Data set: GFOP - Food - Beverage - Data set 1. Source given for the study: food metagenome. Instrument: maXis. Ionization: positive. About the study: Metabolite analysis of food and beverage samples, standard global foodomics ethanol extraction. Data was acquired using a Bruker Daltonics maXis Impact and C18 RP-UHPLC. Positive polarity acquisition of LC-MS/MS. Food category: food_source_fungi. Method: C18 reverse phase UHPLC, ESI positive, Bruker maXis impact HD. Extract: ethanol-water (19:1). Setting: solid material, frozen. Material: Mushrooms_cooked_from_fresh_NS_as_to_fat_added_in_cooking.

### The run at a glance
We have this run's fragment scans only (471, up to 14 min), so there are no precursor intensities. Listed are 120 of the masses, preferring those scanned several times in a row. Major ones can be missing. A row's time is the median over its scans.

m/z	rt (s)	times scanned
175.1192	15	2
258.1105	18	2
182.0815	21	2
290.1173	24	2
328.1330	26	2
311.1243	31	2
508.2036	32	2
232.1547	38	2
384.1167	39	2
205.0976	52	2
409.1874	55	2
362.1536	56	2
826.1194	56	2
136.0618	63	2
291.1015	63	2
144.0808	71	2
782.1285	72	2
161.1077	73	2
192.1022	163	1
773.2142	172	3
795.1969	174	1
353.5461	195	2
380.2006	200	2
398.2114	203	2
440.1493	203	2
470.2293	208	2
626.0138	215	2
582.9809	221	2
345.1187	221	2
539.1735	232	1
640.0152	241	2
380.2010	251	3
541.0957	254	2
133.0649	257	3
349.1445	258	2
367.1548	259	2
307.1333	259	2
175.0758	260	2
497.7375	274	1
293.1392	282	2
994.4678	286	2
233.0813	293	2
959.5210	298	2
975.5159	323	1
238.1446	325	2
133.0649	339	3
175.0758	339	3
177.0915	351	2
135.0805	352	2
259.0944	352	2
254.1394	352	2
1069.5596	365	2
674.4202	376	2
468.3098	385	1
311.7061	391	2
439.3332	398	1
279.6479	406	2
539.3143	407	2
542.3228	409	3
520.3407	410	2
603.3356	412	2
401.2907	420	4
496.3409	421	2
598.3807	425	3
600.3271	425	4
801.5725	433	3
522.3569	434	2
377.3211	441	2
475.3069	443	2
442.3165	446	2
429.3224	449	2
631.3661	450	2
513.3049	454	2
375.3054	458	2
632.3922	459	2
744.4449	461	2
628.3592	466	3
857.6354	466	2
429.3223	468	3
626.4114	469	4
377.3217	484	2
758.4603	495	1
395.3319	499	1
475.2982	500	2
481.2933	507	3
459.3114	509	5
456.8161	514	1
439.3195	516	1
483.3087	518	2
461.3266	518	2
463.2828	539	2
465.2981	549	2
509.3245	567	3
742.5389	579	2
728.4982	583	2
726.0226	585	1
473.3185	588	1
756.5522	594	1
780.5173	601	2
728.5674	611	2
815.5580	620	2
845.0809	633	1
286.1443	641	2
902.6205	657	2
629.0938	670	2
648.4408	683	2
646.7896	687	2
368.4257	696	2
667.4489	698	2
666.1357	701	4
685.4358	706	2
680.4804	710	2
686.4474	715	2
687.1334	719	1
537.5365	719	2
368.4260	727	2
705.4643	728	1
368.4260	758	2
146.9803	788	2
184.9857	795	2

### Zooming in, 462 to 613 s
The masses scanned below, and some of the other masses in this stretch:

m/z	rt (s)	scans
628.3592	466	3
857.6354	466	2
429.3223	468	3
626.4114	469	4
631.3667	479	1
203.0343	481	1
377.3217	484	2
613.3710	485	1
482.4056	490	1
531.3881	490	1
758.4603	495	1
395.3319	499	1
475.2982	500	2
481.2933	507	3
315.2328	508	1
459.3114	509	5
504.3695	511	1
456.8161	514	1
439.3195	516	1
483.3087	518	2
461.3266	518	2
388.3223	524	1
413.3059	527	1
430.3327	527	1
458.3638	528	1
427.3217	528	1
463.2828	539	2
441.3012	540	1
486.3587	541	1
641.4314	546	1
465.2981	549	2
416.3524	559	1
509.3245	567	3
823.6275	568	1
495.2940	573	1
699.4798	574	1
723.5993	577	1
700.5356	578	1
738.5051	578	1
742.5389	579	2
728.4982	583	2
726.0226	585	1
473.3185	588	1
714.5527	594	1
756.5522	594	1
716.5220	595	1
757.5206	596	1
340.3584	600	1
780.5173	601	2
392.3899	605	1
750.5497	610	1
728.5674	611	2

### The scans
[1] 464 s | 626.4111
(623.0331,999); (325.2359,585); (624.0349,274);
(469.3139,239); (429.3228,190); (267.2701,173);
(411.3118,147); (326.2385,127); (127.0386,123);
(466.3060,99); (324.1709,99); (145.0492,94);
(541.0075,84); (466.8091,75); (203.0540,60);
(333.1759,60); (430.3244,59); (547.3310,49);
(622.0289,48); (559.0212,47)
Composition C30H60NO12+; not identified further. This scan alone may not settle the call. Some main peaks are unassigned, so the spectrum may be mixed.

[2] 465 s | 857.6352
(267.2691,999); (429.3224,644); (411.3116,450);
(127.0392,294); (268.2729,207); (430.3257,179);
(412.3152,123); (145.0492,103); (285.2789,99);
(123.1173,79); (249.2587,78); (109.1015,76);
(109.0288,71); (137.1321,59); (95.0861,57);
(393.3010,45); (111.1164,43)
Best ion formula, uncertain: C48H89O12+. Estimated probability 0.83.
Peak formulas, by exact mass: 429.3224: C24H45O6+; 411.3116: C24H43O5+; 393.3010: C24H41O4+; 285.2789: C18H37O2+; 267.2691: C18H35O+; 249.2587: C18H33+; 145.0492: C6H9O4+; 137.1321: C10H17+; 127.0392: C6H7O3+; 123.1173: C9H15+; 111.1164: C8H15+; 109.1015: C8H13+; 109.0288: C6H5O2+; 95.0861: C7H11+

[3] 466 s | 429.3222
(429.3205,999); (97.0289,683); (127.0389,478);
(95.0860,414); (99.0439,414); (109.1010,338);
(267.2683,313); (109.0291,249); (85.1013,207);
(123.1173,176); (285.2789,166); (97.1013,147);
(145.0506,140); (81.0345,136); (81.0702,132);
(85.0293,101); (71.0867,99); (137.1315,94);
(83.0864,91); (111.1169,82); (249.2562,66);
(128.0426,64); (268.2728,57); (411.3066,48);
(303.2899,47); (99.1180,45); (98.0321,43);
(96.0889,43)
Composition C24H45O6+; not identified further. Possibly formed in the source. Estimated probability 0.99.
Peak formulas, by exact mass: 429.3205: C24H45O6+ precursor; 303.2899: C18H39O3+; 285.2789: C18H37O2+; 267.2683: C18H35O+; 145.0506: C6H9O4+; 127.0389: C6H7O3+; 123.1173: C9H15+; 111.1169: C8H15+; 109.1010: C8H13+; 109.0291: C6H5O2+; 99.0439: C5H7O2+; 97.1013: C7H13+; 97.0289: C5H5O2+; 95.0860: C7H11+; 85.1013: C6H13+; 85.0293: C4H5O2+; 83.0864: C6H11+; 81.0702: C6H9+; 81.0345: C5H5O+

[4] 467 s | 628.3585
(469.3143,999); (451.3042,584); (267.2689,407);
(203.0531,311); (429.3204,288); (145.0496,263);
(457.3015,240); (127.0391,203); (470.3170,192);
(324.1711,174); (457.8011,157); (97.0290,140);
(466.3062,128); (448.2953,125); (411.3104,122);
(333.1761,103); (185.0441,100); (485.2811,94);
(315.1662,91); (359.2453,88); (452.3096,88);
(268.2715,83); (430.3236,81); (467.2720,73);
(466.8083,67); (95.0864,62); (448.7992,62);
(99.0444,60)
Precursor loses C6H10O5 to 466.3062, C6H12O6 to 448.2953. Low-mass fragments fit 127.0391 C6H7O3+, 99.0444 C5H7O2+, 97.0290 C5H5O2+. Formula: undetermined. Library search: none.

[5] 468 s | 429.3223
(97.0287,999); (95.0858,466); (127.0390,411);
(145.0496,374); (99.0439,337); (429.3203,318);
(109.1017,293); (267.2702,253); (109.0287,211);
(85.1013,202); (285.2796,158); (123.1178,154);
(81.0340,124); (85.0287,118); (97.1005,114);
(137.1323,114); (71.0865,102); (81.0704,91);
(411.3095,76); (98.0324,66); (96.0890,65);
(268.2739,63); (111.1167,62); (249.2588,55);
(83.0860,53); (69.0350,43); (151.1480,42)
Composition C24H45O6+; not identified further. Possibly formed in the source. Estimated probability 0.99.
Peak formulas, by exact mass: 429.3203: C24H45O6+ precursor; 411.3095: C24H43O5+; 285.2796: C18H37O2+; 249.2588: C18H33+; 151.1480: C11H19+; 145.0496: C6H9O4+; 137.1323: C10H17+; 127.0390: C6H7O3+; 123.1178: C9H15+; 111.1167: C8H15+; 109.1017: C8H13+; 109.0287: C6H5O2+; 99.0439: C5H7O2+; 97.1005: C7H13+; 97.0287: C5H5O2+; 95.0858: C7H11+; 85.1013: C6H13+; 85.0287: C4H5O2+; 83.0860: C6H11+; 81.0704: C6H9+; 81.0340: C5H5O+; 71.0865: C5H11+

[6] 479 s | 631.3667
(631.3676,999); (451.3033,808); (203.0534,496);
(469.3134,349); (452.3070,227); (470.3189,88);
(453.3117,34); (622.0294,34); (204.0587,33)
Likely formula C30H56O12 ([M+Na]+, ion C30H56NaO12+). Estimated probability 0.95.
Chance of each structure for C30H56O12 [M+Na]+: CCCCCCCCCCCCCCCCCC(=O)OCC1(OC2OC(CO)C(O)C(O)C2O)OC(CO)C(O)C1O 7%; CCCCCCCCCCCCCCCCCC(=O)OCC1OC(OC2(CO)OC(CO)C(O)C2O)C(O)C(O)C1O 5%; CCCCCCCCCCCCCCCCCC(=O)OCC1OC(OC2OC(CO)C(O)C(O)C2O)C(O)C(O)C1O 5%; CCCCCCCCCCCCCCCCCC(=O)OC1C(O)C(CO)OC1(CO)OC1OC(CO)C(O)C(O)C1O 4%; something else 79%
Peak formulas, by exact mass: 631.3676: C30H56NaO12+ precursor; 469.3134: C24H46NaO7+; 451.3033: C24H44NaO6+; 203.0534: C6H12NaO6+

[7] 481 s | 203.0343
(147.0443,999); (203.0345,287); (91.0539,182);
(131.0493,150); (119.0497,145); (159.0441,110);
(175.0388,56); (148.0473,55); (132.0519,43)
Likely formula C11H6O4 ([M+H]+, ion C11H7O4+). Estimated probability 1.00.
Peak formulas, by exact mass: 203.0345: C11H7O4+ precursor; 175.0388: C10H7O3+; 159.0441: C10H7O2+; 147.0443: C9H7O2+; 131.0493: C9H7O+; 119.0497: C8H7O+

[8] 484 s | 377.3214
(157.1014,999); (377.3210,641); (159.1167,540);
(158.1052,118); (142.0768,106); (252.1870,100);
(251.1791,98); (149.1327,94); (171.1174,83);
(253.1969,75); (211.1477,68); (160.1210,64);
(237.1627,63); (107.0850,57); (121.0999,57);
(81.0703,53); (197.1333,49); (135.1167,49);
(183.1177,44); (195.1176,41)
Best ion formula, uncertain: C28H41+. Estimated probability 0.75.
Peak formulas, by exact mass: 377.3210: C28H41+ precursor; 251.1791: C19H23+; 211.1477: C16H19+; 197.1333: C15H17+; 195.1176: C15H15+; 183.1177: C14H15+; 171.1174: C13H15+; 159.1167: C12H15+; 157.1014: C12H13+; 149.1327: C11H17+; 135.1167: C10H15+; 107.0850: C8H11+; 81.0703: C6H9+

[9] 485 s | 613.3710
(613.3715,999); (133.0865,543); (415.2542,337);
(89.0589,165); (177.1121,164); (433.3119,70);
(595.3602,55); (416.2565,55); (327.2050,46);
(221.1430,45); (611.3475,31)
Precursor loses H2O to 595.3602. Low-mass fragments fit 133.0865 C6H13O3+. Often a marker: 133.0865 (polyethylene glycol unit); isomers are possible. Formula: undetermined. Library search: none.

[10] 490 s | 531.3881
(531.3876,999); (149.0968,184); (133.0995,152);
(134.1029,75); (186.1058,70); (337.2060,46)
Likely formula C27H56O8 ([M+Na]+, ion C27H56NaO8+). This ion alone may not settle the call. Estimated probability 0.92.
Peak formulas, by exact mass: 531.3876: C27H56NaO8+ precursor; 149.0968: C10H13O+

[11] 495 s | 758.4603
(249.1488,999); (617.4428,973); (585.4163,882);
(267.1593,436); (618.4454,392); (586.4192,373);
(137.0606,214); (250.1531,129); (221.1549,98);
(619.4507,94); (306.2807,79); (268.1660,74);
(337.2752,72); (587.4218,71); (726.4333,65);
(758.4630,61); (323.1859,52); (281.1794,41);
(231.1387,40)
Best ion formula, uncertain: C39H69NO11P+. Estimated probability 0.74.
Peak formulas, by exact mass: 758.4630: C39H69NO11P+ precursor; 726.4333: C38H65NO10P+; 617.4428: C37H61O7+; 585.4163: C36H57O6+; 337.2752: C21H37O3+; 323.1859: C18H27O5+; 267.1593: C15H23O4+; 249.1488: C15H21O3+; 231.1387: C15H19O2+; 137.0606: C8H9O2+

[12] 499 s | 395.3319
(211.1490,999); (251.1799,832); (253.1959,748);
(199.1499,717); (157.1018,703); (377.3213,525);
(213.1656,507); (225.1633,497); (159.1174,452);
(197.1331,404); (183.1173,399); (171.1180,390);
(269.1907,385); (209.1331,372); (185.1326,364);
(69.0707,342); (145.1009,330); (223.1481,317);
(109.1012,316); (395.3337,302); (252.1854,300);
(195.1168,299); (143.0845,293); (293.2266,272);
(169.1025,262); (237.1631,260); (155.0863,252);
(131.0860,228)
Composition C28H43O+; not identified further. Estimated probability 1.00.
Chance of each structure: Cerevisterol, CC(C)C(C)C=CC(C)C1CCC2C3=CC(O)C4(O)CC(O)CCC4(C)C3CCC21C as [M+H-2H2O]+ 31%; ergosta-5,7,22,24(28)-tetraen-3beta-ol, C=C(C=CC(C)C1CCC2C3=CC=C4CC(O)CCC4(C)C3CCC21C)C(C)C as [M+H]+ 14%; 2beta,3beta,12alpha-trihydroxyergosta-7,22-diene, CC(C)C(C)C=CC(C)C1CCC2C3=CCC4CC(O)C(O)CC4(C)C3CC(O)C21C as [M+H-2H2O]+ 6%; something else 49%
Peak formulas, by exact mass: 395.3337: C28H43O+ precursor; 377.3213: C28H41+; 293.2266: C22H29+; 269.1907: C19H25O+; 253.1959: C19H25+; 251.1799: C19H23+; 237.1631: C18H21+; 225.1633: C17H21+; 223.1481: C17H19+; 211.1490: C16H19+; 209.1331: C16H17+; 197.1331: C15H17+; 195.1168: C15H15+; 185.1326: C14H17+; 183.1173: C14H15+; 159.1174: C12H15+; 157.1018: C12H13+; 155.0863: C12H11+; 145.1009: C11H13+; 131.0860: C10H11+; 109.1012: C8H13+; 69.0707: C5H9+

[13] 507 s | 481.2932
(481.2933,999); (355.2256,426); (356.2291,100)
Likely formula C28H42O5 ([M+Na]+, ion C28H42NaO5+). Estimated probability 0.79.

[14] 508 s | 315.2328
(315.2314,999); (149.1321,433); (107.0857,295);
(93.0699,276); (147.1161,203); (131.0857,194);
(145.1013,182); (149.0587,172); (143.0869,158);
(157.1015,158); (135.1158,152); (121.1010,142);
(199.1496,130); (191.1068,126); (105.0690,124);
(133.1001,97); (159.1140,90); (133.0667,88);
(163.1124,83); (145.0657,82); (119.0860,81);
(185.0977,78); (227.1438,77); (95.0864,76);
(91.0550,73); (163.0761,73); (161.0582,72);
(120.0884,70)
Composition C21H31O2+; not identified further. Estimated probability 0.99.
Peak formulas, by exact mass: 315.2314: C21H31O2+ precursor; 227.1438: C16H19O+; 191.1068: C12H15O2+; 163.1124: C11H15O+; 163.0761: C10H11O2+; 157.1015: C12H13+; 149.1321: C11H17+; 147.1161: C11H15+; 145.1013: C11H13+; 145.0657: C10H9O+; 131.0857: C10H11+; 121.1010: C9H13+; 119.0860: C9H11+; 107.0857: C8H11+; 105.0690: C8H9+; 95.0864: C7H11+; 93.0699: C7H9+; 91.0550: C7H7+

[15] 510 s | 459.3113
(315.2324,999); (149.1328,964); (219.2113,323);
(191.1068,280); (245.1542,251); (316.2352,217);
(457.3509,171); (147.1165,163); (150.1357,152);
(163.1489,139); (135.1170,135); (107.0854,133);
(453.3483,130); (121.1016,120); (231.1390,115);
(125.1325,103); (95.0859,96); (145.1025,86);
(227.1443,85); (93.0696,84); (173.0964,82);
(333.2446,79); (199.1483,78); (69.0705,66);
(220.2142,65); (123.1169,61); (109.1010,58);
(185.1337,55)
Appears at about the same time as scan 13, and the two masses fit one molecule, C28H42O5, as [M+Na]+ there and [M+H]+ here. So this ion is probably C28H43O5+.
Chance of each structure for C28H42O5 [M+H]+: Chaxine B, CC(C)C(C)C=CC(C)C1CCC2C(=CC(=O)OC3(C)CCC(O)CC3=O)C(=O)CCC21C 19%; something else 81%
Peak formulas, by exact mass: 315.2324: C21H31O2+; 245.1542: C16H21O2+; 231.1390: C15H19O2+; 219.2113: C16H27+; 199.1483: C15H19+; 191.1068: C12H15O2+; 173.0964: C12H13O+; 163.1489: C12H19+; 149.1328: C11H17+; 147.1165: C11H15+; 135.1170: C10H15+; 125.1325: C9H17+; 123.1169: C9H15+; 121.1016: C9H13+; 109.1010: C8H13+; 107.0854: C8H11+; 95.0859: C7H11+; 93.0696: C7H9+; 69.0705: C5H9+

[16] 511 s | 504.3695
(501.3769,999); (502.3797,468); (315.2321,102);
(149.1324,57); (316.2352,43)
Composition C30H50NO5+; not identified further. This scan alone may not settle the call. Some main peaks are unassigned, so the spectrum may be mixed.

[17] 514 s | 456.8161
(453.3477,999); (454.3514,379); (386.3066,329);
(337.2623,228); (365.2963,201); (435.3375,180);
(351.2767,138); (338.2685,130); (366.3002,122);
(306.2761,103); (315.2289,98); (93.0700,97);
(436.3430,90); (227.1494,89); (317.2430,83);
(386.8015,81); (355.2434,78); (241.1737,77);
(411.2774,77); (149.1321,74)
Low-mass fragments fit 149.1321 C11H17+, 93.0700 C7H9+. Formula: undetermined. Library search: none.

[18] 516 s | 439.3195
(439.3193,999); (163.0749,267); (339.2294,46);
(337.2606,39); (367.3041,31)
Likely formula C27H44O3 ([M+Na]+, ion C27H44NaO3+). Estimated probability 0.71.
Chance of each structure for C27H44O3 [M+Na]+: Calcitriol, C=C1C(=CC=C2CCCC3(C)C2CCC3C(C)CCCC(C)(C)O)CC(O)CC1O 25%; something else 75%
Peak formulas, by exact mass: 439.3193: C27H44NaO3+ precursor; 339.2294: C21H32NaO2+; 163.0749: C10H11O2+

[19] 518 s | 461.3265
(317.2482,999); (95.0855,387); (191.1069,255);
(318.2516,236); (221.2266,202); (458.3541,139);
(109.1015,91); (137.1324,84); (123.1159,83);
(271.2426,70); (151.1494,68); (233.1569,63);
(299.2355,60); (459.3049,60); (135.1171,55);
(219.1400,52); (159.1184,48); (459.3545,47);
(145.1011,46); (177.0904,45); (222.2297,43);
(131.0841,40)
Likely formula C28H44O5 ([M+H]+, ion C28H45O5+). Estimated probability 0.78.
Chance of each structure for C28H44O5 [M+H]+: Chaxine D, CC(C)C(C)CCC(C)C1CCC2C(=CC(=O)OC3(C)CCC(O)CC3=O)C(=O)CCC21C 37%; something else 63%
Peak formulas, by exact mass: 317.2482: C21H33O2+; 271.2426: C20H31+; 221.2266: C16H29+; 191.1069: C12H15O2+; 177.0904: C11H13O2+; 145.1011: C11H13+; 137.1324: C10H17+; 135.1171: C10H15+; 109.1015: C8H13+; 95.0855: C7H11+

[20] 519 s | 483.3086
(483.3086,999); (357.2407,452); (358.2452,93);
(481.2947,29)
Comes out with scan 19, and together they fit one molecule, C28H44O5, as [M+H]+ there and [M+Na]+ here. The ion is then C28H44NaO5+.
Chance of each structure for C28H44O5 [M+Na]+: Chaxine D, CC(C)C(C)CCC(C)C1CCC2C(=CC(=O)OC3(C)CCC(O)CC3=O)C(=O)CCC21C 23%; something else 77%
Peak formulas, by exact mass: 483.3086: C28H44NaO5+ precursor; 357.2407: C21H34NaO3+

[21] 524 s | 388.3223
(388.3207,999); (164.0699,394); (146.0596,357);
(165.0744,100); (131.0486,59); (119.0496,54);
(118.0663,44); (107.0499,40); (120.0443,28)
Likely formula C25H41NO2 ([M+H]+, ion C25H42NO2+). Estimated probability 0.84.
Peak formulas, by exact mass: 388.3207: C25H42NO2+ precursor; 164.0699: C9H10NO2+; 146.0596: C9H8NO+; 131.0486: C9H7O+; 120.0443: C7H6NO+; 119.0496: C8H7O+; 107.0499: C7H7O+

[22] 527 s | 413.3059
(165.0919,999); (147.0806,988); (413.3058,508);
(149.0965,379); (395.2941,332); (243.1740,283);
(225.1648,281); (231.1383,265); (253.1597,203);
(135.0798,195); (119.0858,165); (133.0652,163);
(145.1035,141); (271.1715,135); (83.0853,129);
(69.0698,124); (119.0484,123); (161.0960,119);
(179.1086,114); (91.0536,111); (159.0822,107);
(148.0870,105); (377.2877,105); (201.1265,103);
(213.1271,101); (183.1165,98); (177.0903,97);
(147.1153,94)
Composition C27H41O3+; not identified further. Estimated probability 0.99.
Chance of each structure for C27H40O3 [M+H]+: CC(C)C(C)C=CC(C)C1CCC2C34C=CC5(CC(O)CCC5C3=CCC12C)OO4 14%; something else 86%
Peak formulas, by exact mass: 413.3058: C27H41O3+ precursor; 395.2941: C27H39O2+; 253.1597: C18H21O+; 243.1740: C17H23O+; 231.1383: C15H19O2+; 225.1648: C17H21+; 213.1271: C15H17O+; 183.1165: C14H15+; 177.0903: C11H13O2+; 165.0919: C10H13O2+; 161.0960: C11H13O+; 149.0965: C10H13O+; 147.0806: C10H11O+; 135.0798: C9H11O+; 133.0652: C9H9O+; 119.0858: C9H11+; 119.0484: C8H7O+; 91.0536: C7H7+; 83.0853: C6H11+; 69.0698: C5H9+

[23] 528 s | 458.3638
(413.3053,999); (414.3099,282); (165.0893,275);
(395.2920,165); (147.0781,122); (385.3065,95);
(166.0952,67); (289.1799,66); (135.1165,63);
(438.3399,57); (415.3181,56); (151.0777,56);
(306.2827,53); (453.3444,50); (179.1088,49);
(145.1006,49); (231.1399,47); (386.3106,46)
Best ion formula, uncertain: C29H48NO3+. Estimated probability 0.90.
Peak formulas, by exact mass: 413.3053: C27H41O3+; 289.1799: C18H25O3+; 145.1006: C11H13+; 135.1165: C10H15+

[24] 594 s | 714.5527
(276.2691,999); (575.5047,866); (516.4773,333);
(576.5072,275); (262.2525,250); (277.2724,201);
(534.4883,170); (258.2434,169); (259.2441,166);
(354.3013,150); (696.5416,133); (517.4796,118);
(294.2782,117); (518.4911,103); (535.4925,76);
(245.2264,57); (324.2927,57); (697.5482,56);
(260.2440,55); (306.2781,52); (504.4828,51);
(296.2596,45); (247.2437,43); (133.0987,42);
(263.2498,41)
Likely formula C40H75NO9 ([M+H]+, ion C40H76NO9+). Estimated probability 0.96. Likely class: Sphingolipids.
Peak formulas, by exact mass: 696.5416: C40H74NO8+; 575.5047: C37H67O4+; 534.4883: C34H64NO3+; 516.4773: C34H62NO2+; 354.3013: C21H40NO3+; 306.2781: C20H36NO+; 296.2596: C18H34NO2+; 294.2782: C19H36NO+; 276.2691: C19H34N+; 262.2525: C18H32N+; 258.2434: C15H32NO2+; 245.2264: C18H29+

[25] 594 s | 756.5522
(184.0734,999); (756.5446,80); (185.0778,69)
Level 3: PC 34:3 | C42H78NO8P | [M+H]+.
Peak formulas, by exact mass: 184.0734: C5H15NO4P+

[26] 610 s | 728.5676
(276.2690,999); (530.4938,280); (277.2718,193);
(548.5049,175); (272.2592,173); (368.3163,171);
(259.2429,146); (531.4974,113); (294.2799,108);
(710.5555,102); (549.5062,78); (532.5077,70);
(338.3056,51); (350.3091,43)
[M+H]+ of HexCer 35:2;O3, C41H77NO9. Estimated probability 0.96.
Peak formulas, by exact mass: 710.5555: C41H76NO8+; 548.5049: C35H66NO3+; 532.5077: C35H66NO2+; 530.4938: C35H64NO2+; 368.3163: C22H42NO3+; 338.3056: C21H40NO2+; 294.2799: C19H36NO+; 276.2690: C19H34N+; 272.2592: C16H34NO2+; 259.2429: C19H31+

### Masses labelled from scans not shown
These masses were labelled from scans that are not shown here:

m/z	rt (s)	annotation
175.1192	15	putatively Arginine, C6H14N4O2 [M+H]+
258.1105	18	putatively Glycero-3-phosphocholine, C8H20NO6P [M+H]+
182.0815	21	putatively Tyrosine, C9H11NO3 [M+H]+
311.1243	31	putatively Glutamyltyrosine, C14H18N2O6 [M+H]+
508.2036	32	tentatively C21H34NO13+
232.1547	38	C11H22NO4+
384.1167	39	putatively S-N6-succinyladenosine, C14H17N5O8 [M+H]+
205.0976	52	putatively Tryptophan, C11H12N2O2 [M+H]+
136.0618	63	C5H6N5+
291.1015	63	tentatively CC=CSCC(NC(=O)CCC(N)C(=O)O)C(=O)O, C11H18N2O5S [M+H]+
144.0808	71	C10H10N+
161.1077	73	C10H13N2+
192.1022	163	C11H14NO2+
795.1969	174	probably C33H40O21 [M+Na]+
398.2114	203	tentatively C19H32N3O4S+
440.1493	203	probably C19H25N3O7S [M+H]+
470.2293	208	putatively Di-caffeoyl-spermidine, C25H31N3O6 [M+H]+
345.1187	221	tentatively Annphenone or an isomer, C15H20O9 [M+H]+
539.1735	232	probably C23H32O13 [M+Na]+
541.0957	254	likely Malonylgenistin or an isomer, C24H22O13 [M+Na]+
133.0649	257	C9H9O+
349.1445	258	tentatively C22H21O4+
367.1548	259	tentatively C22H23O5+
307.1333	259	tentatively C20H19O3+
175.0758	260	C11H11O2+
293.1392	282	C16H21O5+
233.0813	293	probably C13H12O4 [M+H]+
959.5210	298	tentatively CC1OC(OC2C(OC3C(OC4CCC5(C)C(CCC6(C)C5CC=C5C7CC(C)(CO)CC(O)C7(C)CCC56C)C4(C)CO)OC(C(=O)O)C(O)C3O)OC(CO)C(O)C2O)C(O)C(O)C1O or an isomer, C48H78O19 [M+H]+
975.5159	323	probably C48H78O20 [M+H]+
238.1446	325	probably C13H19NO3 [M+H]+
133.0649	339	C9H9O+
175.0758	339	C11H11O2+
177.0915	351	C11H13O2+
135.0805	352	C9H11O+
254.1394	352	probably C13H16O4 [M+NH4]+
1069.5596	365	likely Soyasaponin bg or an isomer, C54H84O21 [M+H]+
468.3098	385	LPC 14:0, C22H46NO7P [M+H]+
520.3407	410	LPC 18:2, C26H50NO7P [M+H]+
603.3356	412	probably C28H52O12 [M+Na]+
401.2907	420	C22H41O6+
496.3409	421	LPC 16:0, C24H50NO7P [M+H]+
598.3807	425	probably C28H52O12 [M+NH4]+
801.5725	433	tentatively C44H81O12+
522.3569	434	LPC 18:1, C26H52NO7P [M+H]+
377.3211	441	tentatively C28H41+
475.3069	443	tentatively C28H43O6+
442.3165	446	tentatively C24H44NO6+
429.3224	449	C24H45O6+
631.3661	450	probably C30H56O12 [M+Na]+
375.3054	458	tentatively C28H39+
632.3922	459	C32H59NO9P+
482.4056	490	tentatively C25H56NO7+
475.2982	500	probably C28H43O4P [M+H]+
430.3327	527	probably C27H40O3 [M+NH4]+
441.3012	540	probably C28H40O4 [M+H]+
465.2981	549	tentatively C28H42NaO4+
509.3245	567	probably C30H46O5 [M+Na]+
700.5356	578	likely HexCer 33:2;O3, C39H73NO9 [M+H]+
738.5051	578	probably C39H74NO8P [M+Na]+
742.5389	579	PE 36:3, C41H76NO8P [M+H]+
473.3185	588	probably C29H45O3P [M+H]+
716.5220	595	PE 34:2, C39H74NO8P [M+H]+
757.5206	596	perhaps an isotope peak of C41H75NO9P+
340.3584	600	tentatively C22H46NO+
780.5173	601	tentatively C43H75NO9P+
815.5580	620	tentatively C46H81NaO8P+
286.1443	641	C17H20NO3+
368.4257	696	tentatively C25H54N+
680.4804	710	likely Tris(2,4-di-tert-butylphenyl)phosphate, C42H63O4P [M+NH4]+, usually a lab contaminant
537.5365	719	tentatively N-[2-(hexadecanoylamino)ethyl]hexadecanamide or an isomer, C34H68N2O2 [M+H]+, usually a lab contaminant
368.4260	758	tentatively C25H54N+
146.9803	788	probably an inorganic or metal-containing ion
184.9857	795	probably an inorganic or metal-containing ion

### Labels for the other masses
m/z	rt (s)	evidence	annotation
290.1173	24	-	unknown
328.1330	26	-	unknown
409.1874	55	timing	probably [2M+H]+ of the molecule that gives 205.0976 (putatively Tryptophan)
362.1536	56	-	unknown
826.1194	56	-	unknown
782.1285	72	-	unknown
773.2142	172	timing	probably [M+H]+ of the molecule that gives 795.1969 (C33H40O21)
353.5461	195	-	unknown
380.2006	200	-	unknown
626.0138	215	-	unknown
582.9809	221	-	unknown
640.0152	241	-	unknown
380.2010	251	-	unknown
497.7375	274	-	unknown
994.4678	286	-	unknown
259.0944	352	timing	probably [M+Na]+ of the molecule that gives 254.1394 (C13H16O4)
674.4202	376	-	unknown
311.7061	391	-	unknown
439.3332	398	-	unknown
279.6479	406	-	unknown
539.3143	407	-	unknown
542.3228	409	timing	probably [M+Na]+ of the molecule that gives 520.3407 (LPC 18:2)
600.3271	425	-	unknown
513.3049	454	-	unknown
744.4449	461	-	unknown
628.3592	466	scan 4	unknown
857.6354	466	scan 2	tentatively C48H89O12+
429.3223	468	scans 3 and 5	C24H45O6+
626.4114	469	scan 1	probably C30H60NO12+ (the spectrum may be mixed)
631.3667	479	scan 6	probably C30H56O12 [M+Na]+
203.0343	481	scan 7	probably C11H6O4 [M+H]+
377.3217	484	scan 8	tentatively C28H41+
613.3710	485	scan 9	unknown
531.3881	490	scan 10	probably C27H56O8 [M+Na]+
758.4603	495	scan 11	tentatively C39H69NO11P+
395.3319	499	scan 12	C28H43O+
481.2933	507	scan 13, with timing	probably [M+Na]+ of the molecule that gives 459.3114 (C28H42O5)
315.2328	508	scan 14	C21H31O2+
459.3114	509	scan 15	probably C28H42O5 [M+H]+
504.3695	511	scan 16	probably C30H50NO5+ (the spectrum may be mixed)
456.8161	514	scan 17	unknown
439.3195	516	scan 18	probably C27H44O3 [M+Na]+
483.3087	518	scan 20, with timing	probably [M+Na]+ of the molecule that gives 461.3266 (C28H44O5)
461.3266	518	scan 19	probably C28H44O5 [M+H]+
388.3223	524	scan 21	probably C25H41NO2 [M+H]+
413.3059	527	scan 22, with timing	probably [M+H]+ of the molecule that gives 430.3327 (C27H40O3)
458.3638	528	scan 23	tentatively C29H48NO3+
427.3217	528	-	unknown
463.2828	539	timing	probably [M+Na]+ of the molecule that gives 441.3012 (C28H40O4)
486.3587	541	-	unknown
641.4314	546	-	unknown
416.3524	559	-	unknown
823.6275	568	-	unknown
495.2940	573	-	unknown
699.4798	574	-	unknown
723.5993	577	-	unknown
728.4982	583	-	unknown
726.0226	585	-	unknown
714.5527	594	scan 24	probably C40H75NO9 [M+H]+
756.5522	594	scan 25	PC 34:3, C42H78NO8P [M+H]+
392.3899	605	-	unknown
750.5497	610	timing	probably [M+Na]+ of the molecule that gives 728.5674 (HexCer 35:2;O3)
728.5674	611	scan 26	HexCer 35:2;O3, C41H77NO9 [M+H]+
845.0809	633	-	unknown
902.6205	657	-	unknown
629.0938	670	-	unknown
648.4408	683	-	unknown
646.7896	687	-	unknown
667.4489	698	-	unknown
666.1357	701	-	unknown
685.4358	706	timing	probably [M+Na]+ of the molecule that gives 680.4804 (likely Tris(2,4-di-tert-butylphenyl)phosphate), usually a lab contaminant
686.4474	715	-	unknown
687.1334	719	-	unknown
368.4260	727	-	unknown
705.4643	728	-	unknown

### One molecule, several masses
- At 52 s, 2 masses probably come from one molecule, putatively Tryptophan (C11H12N2O2): 205.0976 [M+H]+ and 409.1874 [2M+H]+.
- At 174 s, 2 masses probably come from one molecule, C33H40O21: 795.1969 [M+Na]+ and 773.2142 [M+H]+.
- At 352 s, 2 masses probably come from one molecule, C13H16O4: 254.1394 [M+NH4]+ and 259.0944 [M+Na]+.
- At 410 s, 2 masses probably come from one molecule, LPC 18:2 (C26H50NO7P): 520.3407 [M+H]+ and 542.3228 [M+Na]+.
- At 509 s, 2 masses probably come from one molecule, C28H42O5: 459.3114 [M+H]+ and 481.2933 [M+Na]+.
- At 518 s, 2 masses probably come from one molecule, C28H44O5: 461.3266 [M+H]+ and 483.3087 [M+Na]+.
- At 527 s, 2 masses probably come from one molecule, C27H40O3: 430.3327 [M+NH4]+ and 413.3059 [M+H]+.
- At 540 s, 2 masses probably come from one molecule, C28H40O4: 441.3012 [M+H]+ and 463.2828 [M+Na]+.
- At 611 s, 2 masses probably come from one molecule, HexCer 35:2;O3 (C41H77NO9): 728.5674 [M+H]+ and 750.5497 [M+Na]+.
- At 710 s, 2 masses probably come from one molecule, likely Tris(2,4-di-tert-butylphenyl)phosphate (C42H63O4P), usually a lab contaminant: 680.4804 [M+NH4]+ and 685.4358 [M+Na]+.